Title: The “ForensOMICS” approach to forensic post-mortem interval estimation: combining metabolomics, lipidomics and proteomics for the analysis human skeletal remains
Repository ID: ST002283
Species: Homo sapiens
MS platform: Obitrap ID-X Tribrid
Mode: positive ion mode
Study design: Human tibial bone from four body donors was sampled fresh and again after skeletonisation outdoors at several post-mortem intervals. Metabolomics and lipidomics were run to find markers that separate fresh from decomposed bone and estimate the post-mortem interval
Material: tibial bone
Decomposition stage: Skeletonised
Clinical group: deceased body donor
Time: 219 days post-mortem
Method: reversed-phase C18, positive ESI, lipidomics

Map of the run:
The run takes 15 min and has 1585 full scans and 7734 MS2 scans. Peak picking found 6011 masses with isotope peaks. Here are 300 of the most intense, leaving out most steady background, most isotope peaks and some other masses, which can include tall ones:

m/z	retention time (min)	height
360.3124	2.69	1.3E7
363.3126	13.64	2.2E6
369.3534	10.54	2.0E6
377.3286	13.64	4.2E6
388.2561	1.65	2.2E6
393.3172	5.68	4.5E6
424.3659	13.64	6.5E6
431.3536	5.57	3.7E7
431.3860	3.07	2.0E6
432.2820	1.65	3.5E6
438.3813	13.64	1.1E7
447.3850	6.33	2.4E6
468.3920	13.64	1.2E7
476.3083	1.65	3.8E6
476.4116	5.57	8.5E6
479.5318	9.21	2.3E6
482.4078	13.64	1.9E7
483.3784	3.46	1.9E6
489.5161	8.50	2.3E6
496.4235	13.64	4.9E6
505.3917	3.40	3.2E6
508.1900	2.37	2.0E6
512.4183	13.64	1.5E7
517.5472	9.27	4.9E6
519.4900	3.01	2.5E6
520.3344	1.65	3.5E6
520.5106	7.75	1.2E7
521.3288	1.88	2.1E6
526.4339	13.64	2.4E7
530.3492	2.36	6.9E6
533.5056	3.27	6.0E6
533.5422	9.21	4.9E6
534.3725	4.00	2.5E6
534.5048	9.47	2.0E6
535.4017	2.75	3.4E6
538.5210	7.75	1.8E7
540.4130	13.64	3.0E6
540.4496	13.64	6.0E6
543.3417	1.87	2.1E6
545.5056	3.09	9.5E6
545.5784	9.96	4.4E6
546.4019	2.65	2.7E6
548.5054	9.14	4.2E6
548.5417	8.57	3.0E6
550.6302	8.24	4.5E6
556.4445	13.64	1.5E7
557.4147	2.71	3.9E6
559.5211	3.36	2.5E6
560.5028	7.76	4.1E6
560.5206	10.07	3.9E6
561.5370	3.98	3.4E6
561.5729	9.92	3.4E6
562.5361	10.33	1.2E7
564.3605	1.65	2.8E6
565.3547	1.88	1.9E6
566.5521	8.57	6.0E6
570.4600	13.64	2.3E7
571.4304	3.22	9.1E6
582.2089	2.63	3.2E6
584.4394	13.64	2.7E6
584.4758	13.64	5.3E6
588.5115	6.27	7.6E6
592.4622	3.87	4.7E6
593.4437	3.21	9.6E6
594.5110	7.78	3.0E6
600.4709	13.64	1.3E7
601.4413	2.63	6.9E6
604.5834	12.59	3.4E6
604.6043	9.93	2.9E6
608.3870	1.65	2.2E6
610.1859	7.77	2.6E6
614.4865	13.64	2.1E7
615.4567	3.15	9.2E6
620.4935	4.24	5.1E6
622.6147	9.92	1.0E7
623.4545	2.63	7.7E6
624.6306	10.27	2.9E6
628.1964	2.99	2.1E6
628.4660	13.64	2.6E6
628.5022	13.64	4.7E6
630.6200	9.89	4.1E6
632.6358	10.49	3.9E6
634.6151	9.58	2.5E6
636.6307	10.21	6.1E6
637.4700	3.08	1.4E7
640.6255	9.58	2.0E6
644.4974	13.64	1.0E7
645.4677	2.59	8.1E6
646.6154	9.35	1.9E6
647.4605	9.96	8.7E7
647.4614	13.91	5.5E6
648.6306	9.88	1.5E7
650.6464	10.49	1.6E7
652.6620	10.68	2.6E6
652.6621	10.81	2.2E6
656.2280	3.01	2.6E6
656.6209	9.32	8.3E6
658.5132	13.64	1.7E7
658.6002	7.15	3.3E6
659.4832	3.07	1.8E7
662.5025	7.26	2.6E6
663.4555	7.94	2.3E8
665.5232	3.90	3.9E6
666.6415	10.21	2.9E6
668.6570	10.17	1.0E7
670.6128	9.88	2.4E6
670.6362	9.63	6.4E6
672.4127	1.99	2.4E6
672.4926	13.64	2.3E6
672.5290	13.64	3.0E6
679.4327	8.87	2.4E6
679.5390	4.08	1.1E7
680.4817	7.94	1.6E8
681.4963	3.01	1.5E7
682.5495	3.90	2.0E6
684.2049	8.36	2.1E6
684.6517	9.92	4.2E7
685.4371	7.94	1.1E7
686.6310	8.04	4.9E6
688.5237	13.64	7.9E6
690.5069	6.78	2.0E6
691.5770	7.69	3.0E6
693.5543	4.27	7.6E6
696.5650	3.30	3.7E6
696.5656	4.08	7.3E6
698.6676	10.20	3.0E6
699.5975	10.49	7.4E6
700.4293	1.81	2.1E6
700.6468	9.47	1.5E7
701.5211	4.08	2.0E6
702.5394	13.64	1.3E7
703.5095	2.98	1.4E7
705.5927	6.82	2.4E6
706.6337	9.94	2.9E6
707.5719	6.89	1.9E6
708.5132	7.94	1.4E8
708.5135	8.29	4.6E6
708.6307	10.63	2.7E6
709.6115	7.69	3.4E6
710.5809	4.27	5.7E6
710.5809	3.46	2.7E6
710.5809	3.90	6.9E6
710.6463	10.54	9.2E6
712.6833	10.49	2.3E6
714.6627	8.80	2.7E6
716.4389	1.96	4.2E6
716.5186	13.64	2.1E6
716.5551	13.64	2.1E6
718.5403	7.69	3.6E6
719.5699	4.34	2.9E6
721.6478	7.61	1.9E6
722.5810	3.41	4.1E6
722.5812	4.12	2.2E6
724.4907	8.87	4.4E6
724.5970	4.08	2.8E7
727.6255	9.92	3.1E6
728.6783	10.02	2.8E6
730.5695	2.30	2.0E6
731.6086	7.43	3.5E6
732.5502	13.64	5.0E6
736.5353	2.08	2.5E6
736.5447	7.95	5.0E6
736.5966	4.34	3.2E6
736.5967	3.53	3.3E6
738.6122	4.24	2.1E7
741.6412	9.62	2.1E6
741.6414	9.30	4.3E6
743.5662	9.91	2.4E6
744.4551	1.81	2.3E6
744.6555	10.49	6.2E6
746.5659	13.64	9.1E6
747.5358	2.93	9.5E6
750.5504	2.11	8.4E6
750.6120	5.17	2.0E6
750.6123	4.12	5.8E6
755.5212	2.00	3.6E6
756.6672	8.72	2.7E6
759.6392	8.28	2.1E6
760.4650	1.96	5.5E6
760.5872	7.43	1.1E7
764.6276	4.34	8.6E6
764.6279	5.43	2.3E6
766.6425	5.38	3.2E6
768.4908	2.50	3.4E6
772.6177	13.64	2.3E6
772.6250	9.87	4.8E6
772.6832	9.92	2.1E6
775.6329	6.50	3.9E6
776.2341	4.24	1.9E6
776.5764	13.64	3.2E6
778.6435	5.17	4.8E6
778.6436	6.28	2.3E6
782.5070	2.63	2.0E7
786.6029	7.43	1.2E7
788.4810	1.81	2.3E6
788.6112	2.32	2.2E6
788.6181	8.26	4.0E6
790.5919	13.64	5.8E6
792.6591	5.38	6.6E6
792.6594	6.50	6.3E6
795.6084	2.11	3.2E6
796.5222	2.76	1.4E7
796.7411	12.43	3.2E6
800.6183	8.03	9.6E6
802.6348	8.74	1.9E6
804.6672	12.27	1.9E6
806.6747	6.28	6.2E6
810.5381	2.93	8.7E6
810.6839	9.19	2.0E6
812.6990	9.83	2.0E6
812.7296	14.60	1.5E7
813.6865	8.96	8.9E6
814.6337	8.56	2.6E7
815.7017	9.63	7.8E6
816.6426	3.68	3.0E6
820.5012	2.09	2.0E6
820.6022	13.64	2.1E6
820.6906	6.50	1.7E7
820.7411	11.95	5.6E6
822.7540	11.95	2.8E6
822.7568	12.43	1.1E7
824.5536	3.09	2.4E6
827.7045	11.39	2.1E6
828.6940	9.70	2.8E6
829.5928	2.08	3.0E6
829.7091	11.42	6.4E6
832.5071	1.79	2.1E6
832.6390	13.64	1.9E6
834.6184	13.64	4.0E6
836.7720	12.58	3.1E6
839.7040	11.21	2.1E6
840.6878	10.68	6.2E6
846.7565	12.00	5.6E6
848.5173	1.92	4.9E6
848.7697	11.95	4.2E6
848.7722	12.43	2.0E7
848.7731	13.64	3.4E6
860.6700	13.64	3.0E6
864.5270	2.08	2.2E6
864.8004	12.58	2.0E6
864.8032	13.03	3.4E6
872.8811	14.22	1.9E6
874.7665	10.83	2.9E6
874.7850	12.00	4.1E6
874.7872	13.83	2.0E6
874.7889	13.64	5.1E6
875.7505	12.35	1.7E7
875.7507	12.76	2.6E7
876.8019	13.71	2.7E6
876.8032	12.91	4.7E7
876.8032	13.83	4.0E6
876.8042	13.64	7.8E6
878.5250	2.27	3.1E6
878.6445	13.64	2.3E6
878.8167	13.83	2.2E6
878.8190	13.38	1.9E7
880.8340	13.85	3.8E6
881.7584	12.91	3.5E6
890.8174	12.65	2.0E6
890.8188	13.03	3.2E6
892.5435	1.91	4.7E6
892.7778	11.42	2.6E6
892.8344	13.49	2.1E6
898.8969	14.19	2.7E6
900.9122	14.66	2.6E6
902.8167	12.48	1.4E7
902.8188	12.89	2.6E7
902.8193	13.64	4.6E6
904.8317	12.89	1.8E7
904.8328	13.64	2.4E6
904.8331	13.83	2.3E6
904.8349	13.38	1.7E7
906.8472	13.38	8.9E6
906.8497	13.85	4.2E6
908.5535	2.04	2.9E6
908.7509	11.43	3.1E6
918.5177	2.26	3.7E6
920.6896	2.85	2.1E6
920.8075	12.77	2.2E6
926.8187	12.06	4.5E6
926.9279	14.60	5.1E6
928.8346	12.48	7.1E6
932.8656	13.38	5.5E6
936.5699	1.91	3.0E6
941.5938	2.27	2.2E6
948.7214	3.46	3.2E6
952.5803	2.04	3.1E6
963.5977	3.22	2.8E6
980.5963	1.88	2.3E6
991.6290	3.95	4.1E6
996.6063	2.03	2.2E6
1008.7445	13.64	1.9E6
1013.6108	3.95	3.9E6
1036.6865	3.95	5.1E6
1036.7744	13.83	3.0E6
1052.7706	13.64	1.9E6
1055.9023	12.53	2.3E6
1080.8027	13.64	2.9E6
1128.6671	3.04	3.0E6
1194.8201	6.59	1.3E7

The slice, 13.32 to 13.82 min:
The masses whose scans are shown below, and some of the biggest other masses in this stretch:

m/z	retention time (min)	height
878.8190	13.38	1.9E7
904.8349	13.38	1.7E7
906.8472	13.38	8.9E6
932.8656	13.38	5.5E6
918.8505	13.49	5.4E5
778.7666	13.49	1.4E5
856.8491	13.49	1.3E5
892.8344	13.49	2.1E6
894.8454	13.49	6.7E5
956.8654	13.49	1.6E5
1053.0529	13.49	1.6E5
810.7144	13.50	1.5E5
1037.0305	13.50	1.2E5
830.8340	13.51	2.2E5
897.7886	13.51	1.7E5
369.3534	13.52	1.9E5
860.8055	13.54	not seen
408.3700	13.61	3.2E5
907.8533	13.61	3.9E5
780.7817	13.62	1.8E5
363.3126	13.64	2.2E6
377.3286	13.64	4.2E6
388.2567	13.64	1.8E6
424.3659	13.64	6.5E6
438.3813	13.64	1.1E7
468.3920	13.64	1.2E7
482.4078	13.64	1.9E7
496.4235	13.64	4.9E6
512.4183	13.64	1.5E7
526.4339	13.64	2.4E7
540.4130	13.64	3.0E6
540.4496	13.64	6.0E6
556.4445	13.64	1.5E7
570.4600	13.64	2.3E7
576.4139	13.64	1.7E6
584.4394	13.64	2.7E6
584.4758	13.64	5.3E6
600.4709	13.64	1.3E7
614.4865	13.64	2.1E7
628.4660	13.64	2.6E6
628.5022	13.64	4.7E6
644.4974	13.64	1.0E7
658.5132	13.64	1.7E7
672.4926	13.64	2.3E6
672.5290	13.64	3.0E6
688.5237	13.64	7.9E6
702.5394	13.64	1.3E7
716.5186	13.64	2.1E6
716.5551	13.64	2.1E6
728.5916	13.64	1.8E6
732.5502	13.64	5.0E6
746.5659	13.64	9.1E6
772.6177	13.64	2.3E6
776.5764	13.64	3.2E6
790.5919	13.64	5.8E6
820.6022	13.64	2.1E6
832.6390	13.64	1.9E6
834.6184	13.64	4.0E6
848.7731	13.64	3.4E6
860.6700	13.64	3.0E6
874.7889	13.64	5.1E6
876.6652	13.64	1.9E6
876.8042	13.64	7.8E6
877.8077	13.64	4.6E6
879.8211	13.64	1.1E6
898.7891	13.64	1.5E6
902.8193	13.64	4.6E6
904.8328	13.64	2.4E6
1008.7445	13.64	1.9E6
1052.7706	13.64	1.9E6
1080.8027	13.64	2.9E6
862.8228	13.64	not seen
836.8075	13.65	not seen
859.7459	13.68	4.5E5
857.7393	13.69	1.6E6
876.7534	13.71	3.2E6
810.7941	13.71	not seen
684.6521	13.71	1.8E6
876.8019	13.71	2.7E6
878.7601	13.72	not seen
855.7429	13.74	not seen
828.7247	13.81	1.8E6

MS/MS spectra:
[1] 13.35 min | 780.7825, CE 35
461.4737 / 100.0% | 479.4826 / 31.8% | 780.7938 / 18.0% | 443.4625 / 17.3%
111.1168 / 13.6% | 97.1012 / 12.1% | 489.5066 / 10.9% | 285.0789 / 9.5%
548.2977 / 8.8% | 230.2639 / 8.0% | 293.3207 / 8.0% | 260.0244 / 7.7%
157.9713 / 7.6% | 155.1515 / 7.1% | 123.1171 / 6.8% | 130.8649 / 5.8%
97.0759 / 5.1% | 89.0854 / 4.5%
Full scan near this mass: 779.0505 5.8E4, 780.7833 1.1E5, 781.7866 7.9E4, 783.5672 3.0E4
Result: Ion formula probably C50H102NO4+. This scan alone may not settle the call. Much of the strong signal is not assigned to this ion.

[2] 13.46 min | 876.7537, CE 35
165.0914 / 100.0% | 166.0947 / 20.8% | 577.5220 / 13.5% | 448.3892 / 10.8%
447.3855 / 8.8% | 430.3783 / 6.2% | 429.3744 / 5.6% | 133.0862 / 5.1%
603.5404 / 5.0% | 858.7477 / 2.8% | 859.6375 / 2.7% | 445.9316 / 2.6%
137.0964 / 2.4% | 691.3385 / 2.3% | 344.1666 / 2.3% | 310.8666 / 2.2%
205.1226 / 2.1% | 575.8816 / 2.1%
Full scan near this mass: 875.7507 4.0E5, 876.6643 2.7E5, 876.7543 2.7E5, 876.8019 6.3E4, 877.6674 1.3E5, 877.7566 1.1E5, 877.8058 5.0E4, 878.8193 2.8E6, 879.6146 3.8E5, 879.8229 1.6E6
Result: Fragments with one fitting formula: 165.0914 C10H13O2+. No formula scored well. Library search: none. The spectrum may be mixed.

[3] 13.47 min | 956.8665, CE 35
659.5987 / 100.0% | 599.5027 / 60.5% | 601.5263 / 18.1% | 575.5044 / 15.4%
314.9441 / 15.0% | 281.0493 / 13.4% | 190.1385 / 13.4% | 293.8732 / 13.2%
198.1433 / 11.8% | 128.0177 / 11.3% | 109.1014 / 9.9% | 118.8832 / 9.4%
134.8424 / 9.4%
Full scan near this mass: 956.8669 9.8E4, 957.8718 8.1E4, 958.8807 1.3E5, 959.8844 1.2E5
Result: Ion C61H114NO6+, likely [M+NH4]+ of C61H110O6; structure open. Likely class: Glycerolipids.
Annotated peaks:
109.1014 C8H13+
575.5044 C37H67O4+
599.5027 C39H67O4+
659.5987 C43H79O4+

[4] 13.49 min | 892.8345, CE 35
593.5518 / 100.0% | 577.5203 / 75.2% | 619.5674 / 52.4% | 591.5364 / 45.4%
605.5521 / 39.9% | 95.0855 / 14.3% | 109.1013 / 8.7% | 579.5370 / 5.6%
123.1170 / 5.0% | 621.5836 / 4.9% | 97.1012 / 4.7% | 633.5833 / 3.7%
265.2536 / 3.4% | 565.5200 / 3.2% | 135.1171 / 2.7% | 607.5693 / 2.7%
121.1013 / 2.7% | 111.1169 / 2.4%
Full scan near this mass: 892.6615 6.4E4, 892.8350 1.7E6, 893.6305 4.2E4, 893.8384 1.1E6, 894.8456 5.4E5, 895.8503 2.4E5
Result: [M+NH4]+ of TG 53:1, C56H106O6 (rule-based lipid annotation). Sum composition; the individual chains are not resolved.
Annotated peaks:
95.0855 C7H11+
97.1012 C7H13+
109.1013 C8H13+
123.1170 C9H15+
577.5203 C37H69O4+
579.5370 C37H71O4+
591.5364 C38H71O4+
593.5518 C38H73O4+
605.5521 C39H73O4+
619.5674 C40H75O4+
621.5836 C40H77O4+

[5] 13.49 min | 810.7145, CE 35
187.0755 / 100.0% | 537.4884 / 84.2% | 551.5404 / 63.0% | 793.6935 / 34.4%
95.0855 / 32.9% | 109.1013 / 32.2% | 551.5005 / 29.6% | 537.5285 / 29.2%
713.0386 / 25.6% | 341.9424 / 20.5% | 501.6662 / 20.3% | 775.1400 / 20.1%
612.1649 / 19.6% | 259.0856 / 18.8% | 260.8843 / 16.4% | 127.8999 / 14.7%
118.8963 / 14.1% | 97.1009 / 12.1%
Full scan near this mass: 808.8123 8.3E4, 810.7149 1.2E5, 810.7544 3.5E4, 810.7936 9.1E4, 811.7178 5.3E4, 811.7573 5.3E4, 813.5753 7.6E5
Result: Fragments with one fitting formula: 109.1013 C8H13+, 97.1009 C7H13+, 95.0855 C7H11+. No formula scored well. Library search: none. The spectrum may be mixed.

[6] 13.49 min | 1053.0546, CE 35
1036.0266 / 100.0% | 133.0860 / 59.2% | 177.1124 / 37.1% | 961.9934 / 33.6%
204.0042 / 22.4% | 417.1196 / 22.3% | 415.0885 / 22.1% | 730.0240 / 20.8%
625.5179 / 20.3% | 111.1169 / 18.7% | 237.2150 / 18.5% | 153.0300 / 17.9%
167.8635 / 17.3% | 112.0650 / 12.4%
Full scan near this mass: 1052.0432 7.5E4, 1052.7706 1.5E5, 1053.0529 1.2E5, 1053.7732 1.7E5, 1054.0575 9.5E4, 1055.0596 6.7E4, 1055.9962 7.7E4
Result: Neutral losses: NH3 to 1036.0266. Fragments with one fitting formula: 153.0300 C6H5N2O3+, 111.1169 C8H15+. No formula scored well. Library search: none. The spectrum may be mixed.

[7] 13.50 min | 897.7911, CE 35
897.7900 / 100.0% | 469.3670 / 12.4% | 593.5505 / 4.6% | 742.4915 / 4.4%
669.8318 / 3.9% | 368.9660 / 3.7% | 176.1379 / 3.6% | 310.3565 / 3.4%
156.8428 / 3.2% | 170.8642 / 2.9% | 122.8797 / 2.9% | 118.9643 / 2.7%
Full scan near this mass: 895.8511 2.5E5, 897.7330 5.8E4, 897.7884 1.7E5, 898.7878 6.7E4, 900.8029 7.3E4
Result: Elutes with scan 4, and together they fit one molecule, C56H106O6, as [M+NH4]+ there and [M+Na]+ here. That would make the ion C56H106NaO6+.

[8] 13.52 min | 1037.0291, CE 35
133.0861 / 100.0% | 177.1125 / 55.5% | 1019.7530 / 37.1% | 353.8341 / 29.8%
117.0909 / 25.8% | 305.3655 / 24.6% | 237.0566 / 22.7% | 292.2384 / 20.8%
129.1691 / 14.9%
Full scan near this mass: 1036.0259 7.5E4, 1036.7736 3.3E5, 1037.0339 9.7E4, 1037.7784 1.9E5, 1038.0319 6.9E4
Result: Fragments with one fitting formula: 117.0909 C6H13O2+. No formula scored well. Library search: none. The spectrum may be mixed.

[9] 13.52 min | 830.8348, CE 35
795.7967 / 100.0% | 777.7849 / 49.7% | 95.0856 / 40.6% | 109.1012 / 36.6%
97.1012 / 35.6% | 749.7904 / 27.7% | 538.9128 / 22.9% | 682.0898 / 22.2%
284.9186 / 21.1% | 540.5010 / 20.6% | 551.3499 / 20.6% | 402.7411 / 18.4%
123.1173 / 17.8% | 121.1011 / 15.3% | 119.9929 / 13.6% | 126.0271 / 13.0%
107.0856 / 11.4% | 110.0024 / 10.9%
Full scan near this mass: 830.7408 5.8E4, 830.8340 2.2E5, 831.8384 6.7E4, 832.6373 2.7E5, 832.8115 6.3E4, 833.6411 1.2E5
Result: Neutral losses: H2O + NH3 to 795.7967. Fragments with one fitting formula: 123.1173 C9H15+, 121.1011 C9H13+, 109.1012 C8H13+, 107.0856 C8H11+, 97.1012 C7H13+, 95.0856 C7H11+. No formula scored well. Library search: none.

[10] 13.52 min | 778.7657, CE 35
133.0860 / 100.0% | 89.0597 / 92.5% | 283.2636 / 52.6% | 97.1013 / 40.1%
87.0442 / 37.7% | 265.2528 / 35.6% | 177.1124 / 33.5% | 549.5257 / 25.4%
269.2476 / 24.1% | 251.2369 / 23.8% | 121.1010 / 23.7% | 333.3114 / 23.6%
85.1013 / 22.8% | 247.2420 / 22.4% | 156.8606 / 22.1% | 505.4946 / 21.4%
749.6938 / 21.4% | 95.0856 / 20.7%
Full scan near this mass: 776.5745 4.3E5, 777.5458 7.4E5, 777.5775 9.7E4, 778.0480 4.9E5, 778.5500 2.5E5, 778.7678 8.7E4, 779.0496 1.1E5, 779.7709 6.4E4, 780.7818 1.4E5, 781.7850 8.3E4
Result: Fragments with one fitting formula: 121.1010 C9H13+, 97.1013 C7H13+, 95.0856 C7H11+, 89.0597 C4H9O2+, 87.0442 C4H7O2+, 85.1013 C6H13+. No formula scored well. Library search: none. The spectrum may be mixed.

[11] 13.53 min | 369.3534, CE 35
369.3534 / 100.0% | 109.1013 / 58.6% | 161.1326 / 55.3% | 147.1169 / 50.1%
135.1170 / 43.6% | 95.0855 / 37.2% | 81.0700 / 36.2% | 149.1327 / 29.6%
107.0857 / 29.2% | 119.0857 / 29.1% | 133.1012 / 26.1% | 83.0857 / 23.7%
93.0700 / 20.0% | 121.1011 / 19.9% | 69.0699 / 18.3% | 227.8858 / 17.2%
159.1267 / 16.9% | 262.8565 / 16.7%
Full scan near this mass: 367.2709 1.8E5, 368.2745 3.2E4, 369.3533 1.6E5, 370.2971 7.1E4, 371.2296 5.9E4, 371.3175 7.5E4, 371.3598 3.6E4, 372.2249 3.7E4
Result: Ion formula probably C27H45+.
Annotated peaks:
69.0699 C5H9+
81.0700 C6H9+
83.0857 C6H11+
93.0700 C7H9+
95.0855 C7H11+
107.0857 C8H11+
109.1013 C8H13+
119.0857 C9H11+
121.1011 C9H13+
135.1170 C10H15+
147.1169 C11H15+
149.1327 C11H17+
161.1326 C12H17+
369.3534 C27H45+ (precursor)

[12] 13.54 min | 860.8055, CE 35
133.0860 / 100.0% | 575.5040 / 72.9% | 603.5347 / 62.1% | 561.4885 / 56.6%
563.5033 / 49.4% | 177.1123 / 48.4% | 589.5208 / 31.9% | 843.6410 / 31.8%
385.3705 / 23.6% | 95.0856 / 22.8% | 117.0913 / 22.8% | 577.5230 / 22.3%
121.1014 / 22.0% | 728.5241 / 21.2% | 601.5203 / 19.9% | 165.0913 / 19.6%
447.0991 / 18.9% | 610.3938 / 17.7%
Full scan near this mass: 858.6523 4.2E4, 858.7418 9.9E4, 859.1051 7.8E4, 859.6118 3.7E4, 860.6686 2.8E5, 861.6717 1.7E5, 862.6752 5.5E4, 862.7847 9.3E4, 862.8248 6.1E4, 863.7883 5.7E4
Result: Ion formula probably C55H106NO5+. Likely class: Glycerolipids. This scan alone may not settle the call.
Annotated peaks:
95.0856 C7H11+
117.0913 C6H13O2+
121.1014 C9H13+
165.0913 C10H13O2+
385.3705 C27H47N+•
561.4885 C36H65O4+
563.5033 C36H67O4+
575.5040 C37H67O4+
589.5208 C38H69O4+
603.5347 C39H71O4+

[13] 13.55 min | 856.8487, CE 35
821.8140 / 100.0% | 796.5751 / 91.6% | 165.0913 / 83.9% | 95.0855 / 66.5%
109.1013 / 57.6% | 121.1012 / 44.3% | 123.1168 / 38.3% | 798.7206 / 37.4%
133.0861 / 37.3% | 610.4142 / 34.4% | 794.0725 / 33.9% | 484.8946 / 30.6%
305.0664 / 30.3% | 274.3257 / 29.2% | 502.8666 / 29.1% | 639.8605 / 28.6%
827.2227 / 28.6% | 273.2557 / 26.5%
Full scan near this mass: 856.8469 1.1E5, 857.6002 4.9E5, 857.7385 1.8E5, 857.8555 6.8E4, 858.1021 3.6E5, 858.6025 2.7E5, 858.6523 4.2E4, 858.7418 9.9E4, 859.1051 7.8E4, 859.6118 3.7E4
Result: Fragments with one fitting formula: 165.0913 C10H13O2+, 123.1168 C9H15+, 121.1012 C9H13+, 109.1013 C8H13+, 95.0855 C7H11+. No formula scored well. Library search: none.

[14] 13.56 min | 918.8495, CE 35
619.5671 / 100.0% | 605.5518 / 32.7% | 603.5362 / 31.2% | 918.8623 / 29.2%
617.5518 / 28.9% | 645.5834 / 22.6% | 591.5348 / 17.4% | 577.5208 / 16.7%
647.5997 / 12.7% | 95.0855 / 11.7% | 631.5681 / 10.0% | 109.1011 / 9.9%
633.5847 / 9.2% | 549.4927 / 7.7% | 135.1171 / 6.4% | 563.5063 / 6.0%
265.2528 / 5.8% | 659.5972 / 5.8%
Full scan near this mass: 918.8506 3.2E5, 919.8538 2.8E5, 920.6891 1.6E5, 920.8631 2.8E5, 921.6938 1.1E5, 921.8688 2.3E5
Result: Lipid: TG 55:2 (C58H108O6, [M+NH4]+).
Annotated peaks:
95.0855 C7H11+
109.1011 C8H13+
135.1171 C10H15+
265.2528 C18H33O+
577.5208 C37H69O4+
591.5348 C38H71O4+
603.5362 C39H71O4+
605.5518 C39H73O4+
617.5518 C40H73O4+
619.5671 C40H75O4+
631.5681 C41H75O4+
645.5834 C42H77O4+
647.5997 C42H79O4+
659.5972 C43H79O4+

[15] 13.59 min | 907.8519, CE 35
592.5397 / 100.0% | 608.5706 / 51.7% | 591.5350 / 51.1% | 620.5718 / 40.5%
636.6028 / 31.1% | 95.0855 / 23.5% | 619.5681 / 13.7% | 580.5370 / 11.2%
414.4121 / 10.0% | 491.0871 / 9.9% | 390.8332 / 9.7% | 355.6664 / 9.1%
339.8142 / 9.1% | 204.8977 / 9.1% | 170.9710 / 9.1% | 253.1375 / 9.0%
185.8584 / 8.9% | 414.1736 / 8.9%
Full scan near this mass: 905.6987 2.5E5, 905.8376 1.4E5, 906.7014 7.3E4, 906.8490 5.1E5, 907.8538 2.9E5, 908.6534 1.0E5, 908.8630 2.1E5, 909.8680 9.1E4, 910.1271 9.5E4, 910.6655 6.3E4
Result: Ion formula C57H112NO6+; adduct and structure open. What was isolated is the M+1 isotope of that ion.

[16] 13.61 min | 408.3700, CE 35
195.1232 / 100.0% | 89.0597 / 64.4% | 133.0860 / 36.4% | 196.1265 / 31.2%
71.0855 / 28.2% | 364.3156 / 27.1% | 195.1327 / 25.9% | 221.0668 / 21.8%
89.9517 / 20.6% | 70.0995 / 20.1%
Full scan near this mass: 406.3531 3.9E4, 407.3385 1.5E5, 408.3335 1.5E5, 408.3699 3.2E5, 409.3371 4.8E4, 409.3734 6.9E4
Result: Fragments with one fitting formula: 89.0597 C4H9O2+, 71.0855 C5H11+. No formula scored well. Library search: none.

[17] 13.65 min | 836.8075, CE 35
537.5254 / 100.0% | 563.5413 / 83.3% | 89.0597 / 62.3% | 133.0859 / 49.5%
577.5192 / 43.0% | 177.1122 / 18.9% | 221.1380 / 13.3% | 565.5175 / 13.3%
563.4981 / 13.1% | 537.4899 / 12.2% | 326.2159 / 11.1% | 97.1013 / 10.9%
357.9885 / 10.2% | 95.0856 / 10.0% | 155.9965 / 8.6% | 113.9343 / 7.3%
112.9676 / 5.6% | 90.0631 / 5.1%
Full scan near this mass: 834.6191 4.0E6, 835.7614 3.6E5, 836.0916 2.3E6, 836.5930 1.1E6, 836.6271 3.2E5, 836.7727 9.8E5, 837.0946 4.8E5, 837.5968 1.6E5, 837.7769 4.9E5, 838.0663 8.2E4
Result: Ion C53H106NO5+, likely [M+NH4]+ of C53H102O5; structure open. Likely class: Glycerolipids.
Annotated peaks:
95.0856 C7H11+
97.1013 C7H13+
537.4899 C34H65O4+
537.5254 C35H69O3+
563.5413 C37H71O3+

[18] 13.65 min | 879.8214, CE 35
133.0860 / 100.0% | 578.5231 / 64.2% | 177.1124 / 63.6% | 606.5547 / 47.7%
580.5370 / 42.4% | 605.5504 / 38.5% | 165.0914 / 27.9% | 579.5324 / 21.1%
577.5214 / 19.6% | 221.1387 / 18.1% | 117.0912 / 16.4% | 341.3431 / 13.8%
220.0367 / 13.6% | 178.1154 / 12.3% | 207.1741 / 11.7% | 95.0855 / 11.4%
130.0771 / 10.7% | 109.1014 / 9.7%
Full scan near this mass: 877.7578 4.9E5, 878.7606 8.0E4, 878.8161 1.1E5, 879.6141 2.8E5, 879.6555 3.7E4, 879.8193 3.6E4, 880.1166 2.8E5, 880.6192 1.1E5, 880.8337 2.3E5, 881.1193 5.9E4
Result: Ion formula probably C55H108NO6+. The spectrum may be mixed.

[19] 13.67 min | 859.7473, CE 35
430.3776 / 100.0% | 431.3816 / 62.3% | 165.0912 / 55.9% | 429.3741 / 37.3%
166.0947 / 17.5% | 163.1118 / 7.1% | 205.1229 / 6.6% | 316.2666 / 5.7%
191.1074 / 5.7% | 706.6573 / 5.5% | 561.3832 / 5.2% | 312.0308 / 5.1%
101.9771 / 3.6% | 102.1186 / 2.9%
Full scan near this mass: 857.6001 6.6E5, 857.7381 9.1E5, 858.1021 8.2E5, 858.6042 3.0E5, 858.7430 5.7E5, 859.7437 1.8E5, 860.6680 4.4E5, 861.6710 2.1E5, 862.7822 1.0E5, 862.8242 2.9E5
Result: The ion at 430.3776 would be the monomer if this is a proton-bound dimer. Fragments with one fitting formula: 165.0912 C10H13O2+, 163.1118 C11H15O+. No formula scored well. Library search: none.

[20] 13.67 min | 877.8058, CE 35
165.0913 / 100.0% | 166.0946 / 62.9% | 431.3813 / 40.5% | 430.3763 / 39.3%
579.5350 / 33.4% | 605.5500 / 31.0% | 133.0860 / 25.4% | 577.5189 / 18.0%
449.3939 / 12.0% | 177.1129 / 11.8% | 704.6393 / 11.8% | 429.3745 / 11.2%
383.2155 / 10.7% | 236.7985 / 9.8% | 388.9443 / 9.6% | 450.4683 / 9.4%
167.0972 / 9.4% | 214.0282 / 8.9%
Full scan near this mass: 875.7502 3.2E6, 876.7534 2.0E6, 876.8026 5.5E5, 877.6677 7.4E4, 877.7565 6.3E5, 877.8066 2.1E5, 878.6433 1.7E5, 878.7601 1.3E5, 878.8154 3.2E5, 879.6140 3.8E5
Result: Ion formula probably C55H106NO6+. The spectrum may be mixed.

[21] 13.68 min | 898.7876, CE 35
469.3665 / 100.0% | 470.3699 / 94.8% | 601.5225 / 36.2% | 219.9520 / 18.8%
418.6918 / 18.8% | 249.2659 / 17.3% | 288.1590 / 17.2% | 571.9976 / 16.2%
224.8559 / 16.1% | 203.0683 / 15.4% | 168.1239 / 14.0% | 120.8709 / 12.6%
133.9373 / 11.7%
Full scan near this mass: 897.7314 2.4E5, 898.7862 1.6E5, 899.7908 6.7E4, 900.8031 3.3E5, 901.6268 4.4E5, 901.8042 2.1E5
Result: Ion formula probably C57H104NO6+.

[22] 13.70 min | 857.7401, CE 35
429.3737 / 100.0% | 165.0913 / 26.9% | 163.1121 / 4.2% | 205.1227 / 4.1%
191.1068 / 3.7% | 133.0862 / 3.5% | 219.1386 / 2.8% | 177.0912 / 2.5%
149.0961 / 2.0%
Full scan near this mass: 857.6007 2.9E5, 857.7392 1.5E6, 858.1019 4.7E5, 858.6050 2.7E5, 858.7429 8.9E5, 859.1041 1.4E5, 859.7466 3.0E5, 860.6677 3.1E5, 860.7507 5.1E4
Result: Ion formula C58H97O4+; adduct and structure open. Likely class: Prenol lipids. Another ion of the same compound would help confirm this.
Annotated peaks:
163.1121 C11H15O+
165.0913 C10H13O2+
205.1227 C13H17O2+
429.3737 C29H49O2+

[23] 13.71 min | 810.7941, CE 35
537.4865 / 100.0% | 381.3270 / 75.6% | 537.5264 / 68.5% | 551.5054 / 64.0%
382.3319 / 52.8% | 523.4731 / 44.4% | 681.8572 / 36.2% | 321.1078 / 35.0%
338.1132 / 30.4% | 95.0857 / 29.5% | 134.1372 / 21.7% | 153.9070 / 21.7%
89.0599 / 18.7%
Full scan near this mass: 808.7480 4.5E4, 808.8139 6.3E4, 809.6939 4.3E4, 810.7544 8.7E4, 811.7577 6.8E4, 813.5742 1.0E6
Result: Ion formula probably C51H104NO5+.

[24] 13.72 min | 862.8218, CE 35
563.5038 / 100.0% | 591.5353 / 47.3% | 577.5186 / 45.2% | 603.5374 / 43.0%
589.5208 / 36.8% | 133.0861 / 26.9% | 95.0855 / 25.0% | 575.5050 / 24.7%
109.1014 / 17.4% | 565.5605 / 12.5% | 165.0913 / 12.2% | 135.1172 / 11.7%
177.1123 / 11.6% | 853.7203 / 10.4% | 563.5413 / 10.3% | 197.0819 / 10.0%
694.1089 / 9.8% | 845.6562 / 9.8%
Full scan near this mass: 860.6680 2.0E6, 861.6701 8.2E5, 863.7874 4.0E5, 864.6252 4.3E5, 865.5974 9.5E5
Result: Ion formula probably C55H108NO5+.
Annotated peaks:
95.0855 C7H11+
109.1014 C8H13+
135.1172 C10H15+
165.0913 C10H13O2+
197.0819 C10H13O4+
563.5038 C36H67O4+
563.5413 C37H71O3+
577.5186 C37H69O4+
591.5353 C38H71O4+

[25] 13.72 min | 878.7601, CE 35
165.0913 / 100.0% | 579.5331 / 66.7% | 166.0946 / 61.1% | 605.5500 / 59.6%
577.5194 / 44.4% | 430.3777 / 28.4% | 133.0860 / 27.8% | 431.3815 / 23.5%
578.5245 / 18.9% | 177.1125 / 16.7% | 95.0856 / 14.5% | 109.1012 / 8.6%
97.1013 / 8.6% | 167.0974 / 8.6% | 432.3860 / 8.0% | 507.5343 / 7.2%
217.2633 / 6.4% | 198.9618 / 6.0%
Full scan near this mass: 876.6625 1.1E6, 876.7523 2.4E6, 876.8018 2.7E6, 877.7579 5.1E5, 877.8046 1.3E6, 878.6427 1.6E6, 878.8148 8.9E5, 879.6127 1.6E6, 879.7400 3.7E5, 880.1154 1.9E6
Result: Fragments with one fitting formula: 165.0913 C10H13O2+, 109.1012 C8H13+, 97.1013 C7H13+, 95.0856 C7H11+. No formula scored well. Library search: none.

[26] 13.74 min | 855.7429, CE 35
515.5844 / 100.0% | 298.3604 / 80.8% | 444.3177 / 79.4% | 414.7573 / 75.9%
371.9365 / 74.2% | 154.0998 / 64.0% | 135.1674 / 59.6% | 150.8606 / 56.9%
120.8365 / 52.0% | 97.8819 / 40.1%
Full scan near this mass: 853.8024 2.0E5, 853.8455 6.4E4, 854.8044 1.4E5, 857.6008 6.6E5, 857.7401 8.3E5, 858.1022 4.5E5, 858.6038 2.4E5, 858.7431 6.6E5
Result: Ion formula probably C55H99O6+. This scan alone may not settle the call.

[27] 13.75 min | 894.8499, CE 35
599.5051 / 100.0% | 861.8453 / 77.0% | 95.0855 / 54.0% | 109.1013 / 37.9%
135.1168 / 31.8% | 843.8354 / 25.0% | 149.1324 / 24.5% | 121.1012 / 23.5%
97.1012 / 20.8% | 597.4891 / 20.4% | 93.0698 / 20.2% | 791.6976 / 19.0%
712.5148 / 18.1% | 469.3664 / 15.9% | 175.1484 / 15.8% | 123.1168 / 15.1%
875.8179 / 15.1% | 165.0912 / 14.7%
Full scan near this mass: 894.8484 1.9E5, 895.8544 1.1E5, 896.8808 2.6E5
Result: Ion formula probably C56H112NO6+.

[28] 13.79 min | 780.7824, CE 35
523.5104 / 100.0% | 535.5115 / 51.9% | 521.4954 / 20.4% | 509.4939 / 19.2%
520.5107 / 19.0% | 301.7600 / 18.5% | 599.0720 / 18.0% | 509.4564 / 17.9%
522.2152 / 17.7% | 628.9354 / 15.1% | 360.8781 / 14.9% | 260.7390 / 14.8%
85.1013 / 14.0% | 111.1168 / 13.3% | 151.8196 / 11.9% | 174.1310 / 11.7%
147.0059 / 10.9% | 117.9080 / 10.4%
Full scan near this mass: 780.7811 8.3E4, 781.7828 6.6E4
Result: Ion formula probably C50H102NO4+. This scan alone may not settle the call. Much of the strong signal is not assigned to this ion.

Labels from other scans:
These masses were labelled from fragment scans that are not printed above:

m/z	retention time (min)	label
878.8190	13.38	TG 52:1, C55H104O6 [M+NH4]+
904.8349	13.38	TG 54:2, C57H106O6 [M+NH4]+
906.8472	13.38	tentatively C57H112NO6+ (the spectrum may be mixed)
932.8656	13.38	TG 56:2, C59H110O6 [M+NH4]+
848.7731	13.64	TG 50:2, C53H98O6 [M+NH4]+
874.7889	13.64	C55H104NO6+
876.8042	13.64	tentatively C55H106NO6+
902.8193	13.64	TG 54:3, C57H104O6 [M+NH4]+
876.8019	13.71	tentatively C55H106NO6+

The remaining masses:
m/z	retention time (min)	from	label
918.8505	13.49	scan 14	TG 55:2, C58H108O6 [M+NH4]+
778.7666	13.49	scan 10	no label
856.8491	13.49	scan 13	no label
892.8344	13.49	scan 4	TG 53:1, C56H106O6 [M+NH4]+
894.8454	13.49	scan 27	tentatively C56H112NO6+
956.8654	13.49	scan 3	probably C61H110O6 [M+NH4]+
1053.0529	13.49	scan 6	no label
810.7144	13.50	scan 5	no label
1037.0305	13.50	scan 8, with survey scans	probably an isotope peak of 1036.0277
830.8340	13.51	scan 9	no label
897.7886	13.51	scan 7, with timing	probably [M+Na]+ of the molecule that gives 892.8344 (TG 53:1)
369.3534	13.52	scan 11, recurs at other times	tentatively C27H45+ (perhaps background, or a peak's tail)
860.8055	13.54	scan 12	tentatively C55H106NO5+ (not in the survey scan, so doubtful)
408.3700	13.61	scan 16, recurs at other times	no label (perhaps background, or a peak's tail)
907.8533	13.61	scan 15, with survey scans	probably an isotope peak of 906.8489
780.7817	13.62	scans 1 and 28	tentatively C50H102NO4+ (the spectrum may be mixed)
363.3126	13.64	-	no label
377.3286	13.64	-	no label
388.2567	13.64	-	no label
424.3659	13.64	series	probably a PEG-type polymer or detergent, in a series with steps of C2H4O
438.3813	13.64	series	probably a PEG-type polymer or detergent, in a series with steps of C2H4O
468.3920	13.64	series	probably a PEG-type polymer or detergent, in a series with steps of C2H4O
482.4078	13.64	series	probably a PEG-type polymer or detergent, in a series with steps of C2H4O
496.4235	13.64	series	probably a PEG-type polymer or detergent, in a series with steps of C2H4O
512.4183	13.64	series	probably a PEG-type polymer or detergent, in a series with steps of C2H4O
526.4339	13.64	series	probably a PEG-type polymer or detergent, in a series with steps of C2H4O
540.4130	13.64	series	probably a PEG-type polymer or detergent, in a series with steps of C2H4O
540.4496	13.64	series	probably a PEG-type polymer or detergent, in a series with steps of C2H4O
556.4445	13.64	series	probably a PEG-type polymer or detergent, in a series with steps of C2H4O
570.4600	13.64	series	probably a PEG-type polymer or detergent, in a series with steps of C2H4O
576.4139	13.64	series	probably a PEG-type polymer or detergent, in a series with steps of C2H4O
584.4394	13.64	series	probably a PEG-type polymer or detergent, in a series with steps of C2H4O
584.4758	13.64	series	probably a PEG-type polymer or detergent, in a series with steps of C2H4O
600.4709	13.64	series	probably a PEG-type polymer or detergent, in a series with steps of C2H4O
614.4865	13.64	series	probably a PEG-type polymer or detergent, in a series with steps of C2H4O
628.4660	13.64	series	probably a PEG-type polymer or detergent, in a series with steps of C2H4O
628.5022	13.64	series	probably a PEG-type polymer or detergent, in a series with steps of C2H4O
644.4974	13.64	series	probably a PEG-type polymer or detergent, in a series with steps of C2H4O
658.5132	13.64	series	probably a PEG-type polymer or detergent, in a series with steps of C2H4O
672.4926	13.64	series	probably a PEG-type polymer or detergent, in a series with steps of C2H4O
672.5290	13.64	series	probably a PEG-type polymer or detergent, in a series with steps of C2H4O
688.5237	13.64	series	probably a PEG-type polymer or detergent, in a series with steps of C2H4O
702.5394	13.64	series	probably a PEG-type polymer or detergent, in a series with steps of C2H4O
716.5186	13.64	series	probably a PEG-type polymer or detergent, in a series with steps of C2H4O
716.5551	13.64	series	probably a PEG-type polymer or detergent, in a series with steps of C2H4O
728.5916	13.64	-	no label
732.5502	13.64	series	probably a PEG-type polymer or detergent, in a series with steps of C2H4O
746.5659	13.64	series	probably a PEG-type polymer or detergent, in a series with steps of C2H4O
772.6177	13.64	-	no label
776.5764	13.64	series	probably a PEG-type polymer or detergent, in a series with steps of C2H4O
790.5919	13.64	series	probably a PEG-type polymer or detergent, in a series with steps of C2H4O
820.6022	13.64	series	probably a PEG-type polymer or detergent, in a series with steps of C2H4O
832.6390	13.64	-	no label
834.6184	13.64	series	probably a PEG-type polymer or detergent, in a series with steps of C2H4O
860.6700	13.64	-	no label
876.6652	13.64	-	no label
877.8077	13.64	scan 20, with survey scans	probably an isotope peak of 876.8042
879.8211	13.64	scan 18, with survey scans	probably an isotope peak of 876.8042
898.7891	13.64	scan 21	tentatively C57H104NO6+
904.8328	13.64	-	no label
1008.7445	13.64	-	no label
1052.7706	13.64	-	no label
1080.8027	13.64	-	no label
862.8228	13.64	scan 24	tentatively C55H108NO5+ (not in the survey scan, so doubtful)
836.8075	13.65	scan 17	probably C53H102O5 [M+NH4]+ (not in the survey scan, so doubtful)
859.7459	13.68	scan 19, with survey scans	probably an isotope peak of 857.7393
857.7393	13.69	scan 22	probably C58H97O4+
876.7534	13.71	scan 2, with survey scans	probably an isotope peak of 875.7501
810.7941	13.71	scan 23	tentatively C51H104NO5+ (not in the survey scan, so doubtful)
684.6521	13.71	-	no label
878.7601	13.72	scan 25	no label
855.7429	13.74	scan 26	tentatively C55H99O6+ (not in the survey scan, so doubtful)
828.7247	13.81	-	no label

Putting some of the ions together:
- At 13.49 min, 2 masses probably come from one molecule, TG 53:1 (C56H106O6): 892.8344 [M+NH4]+ and 897.7886 [M+Na]+.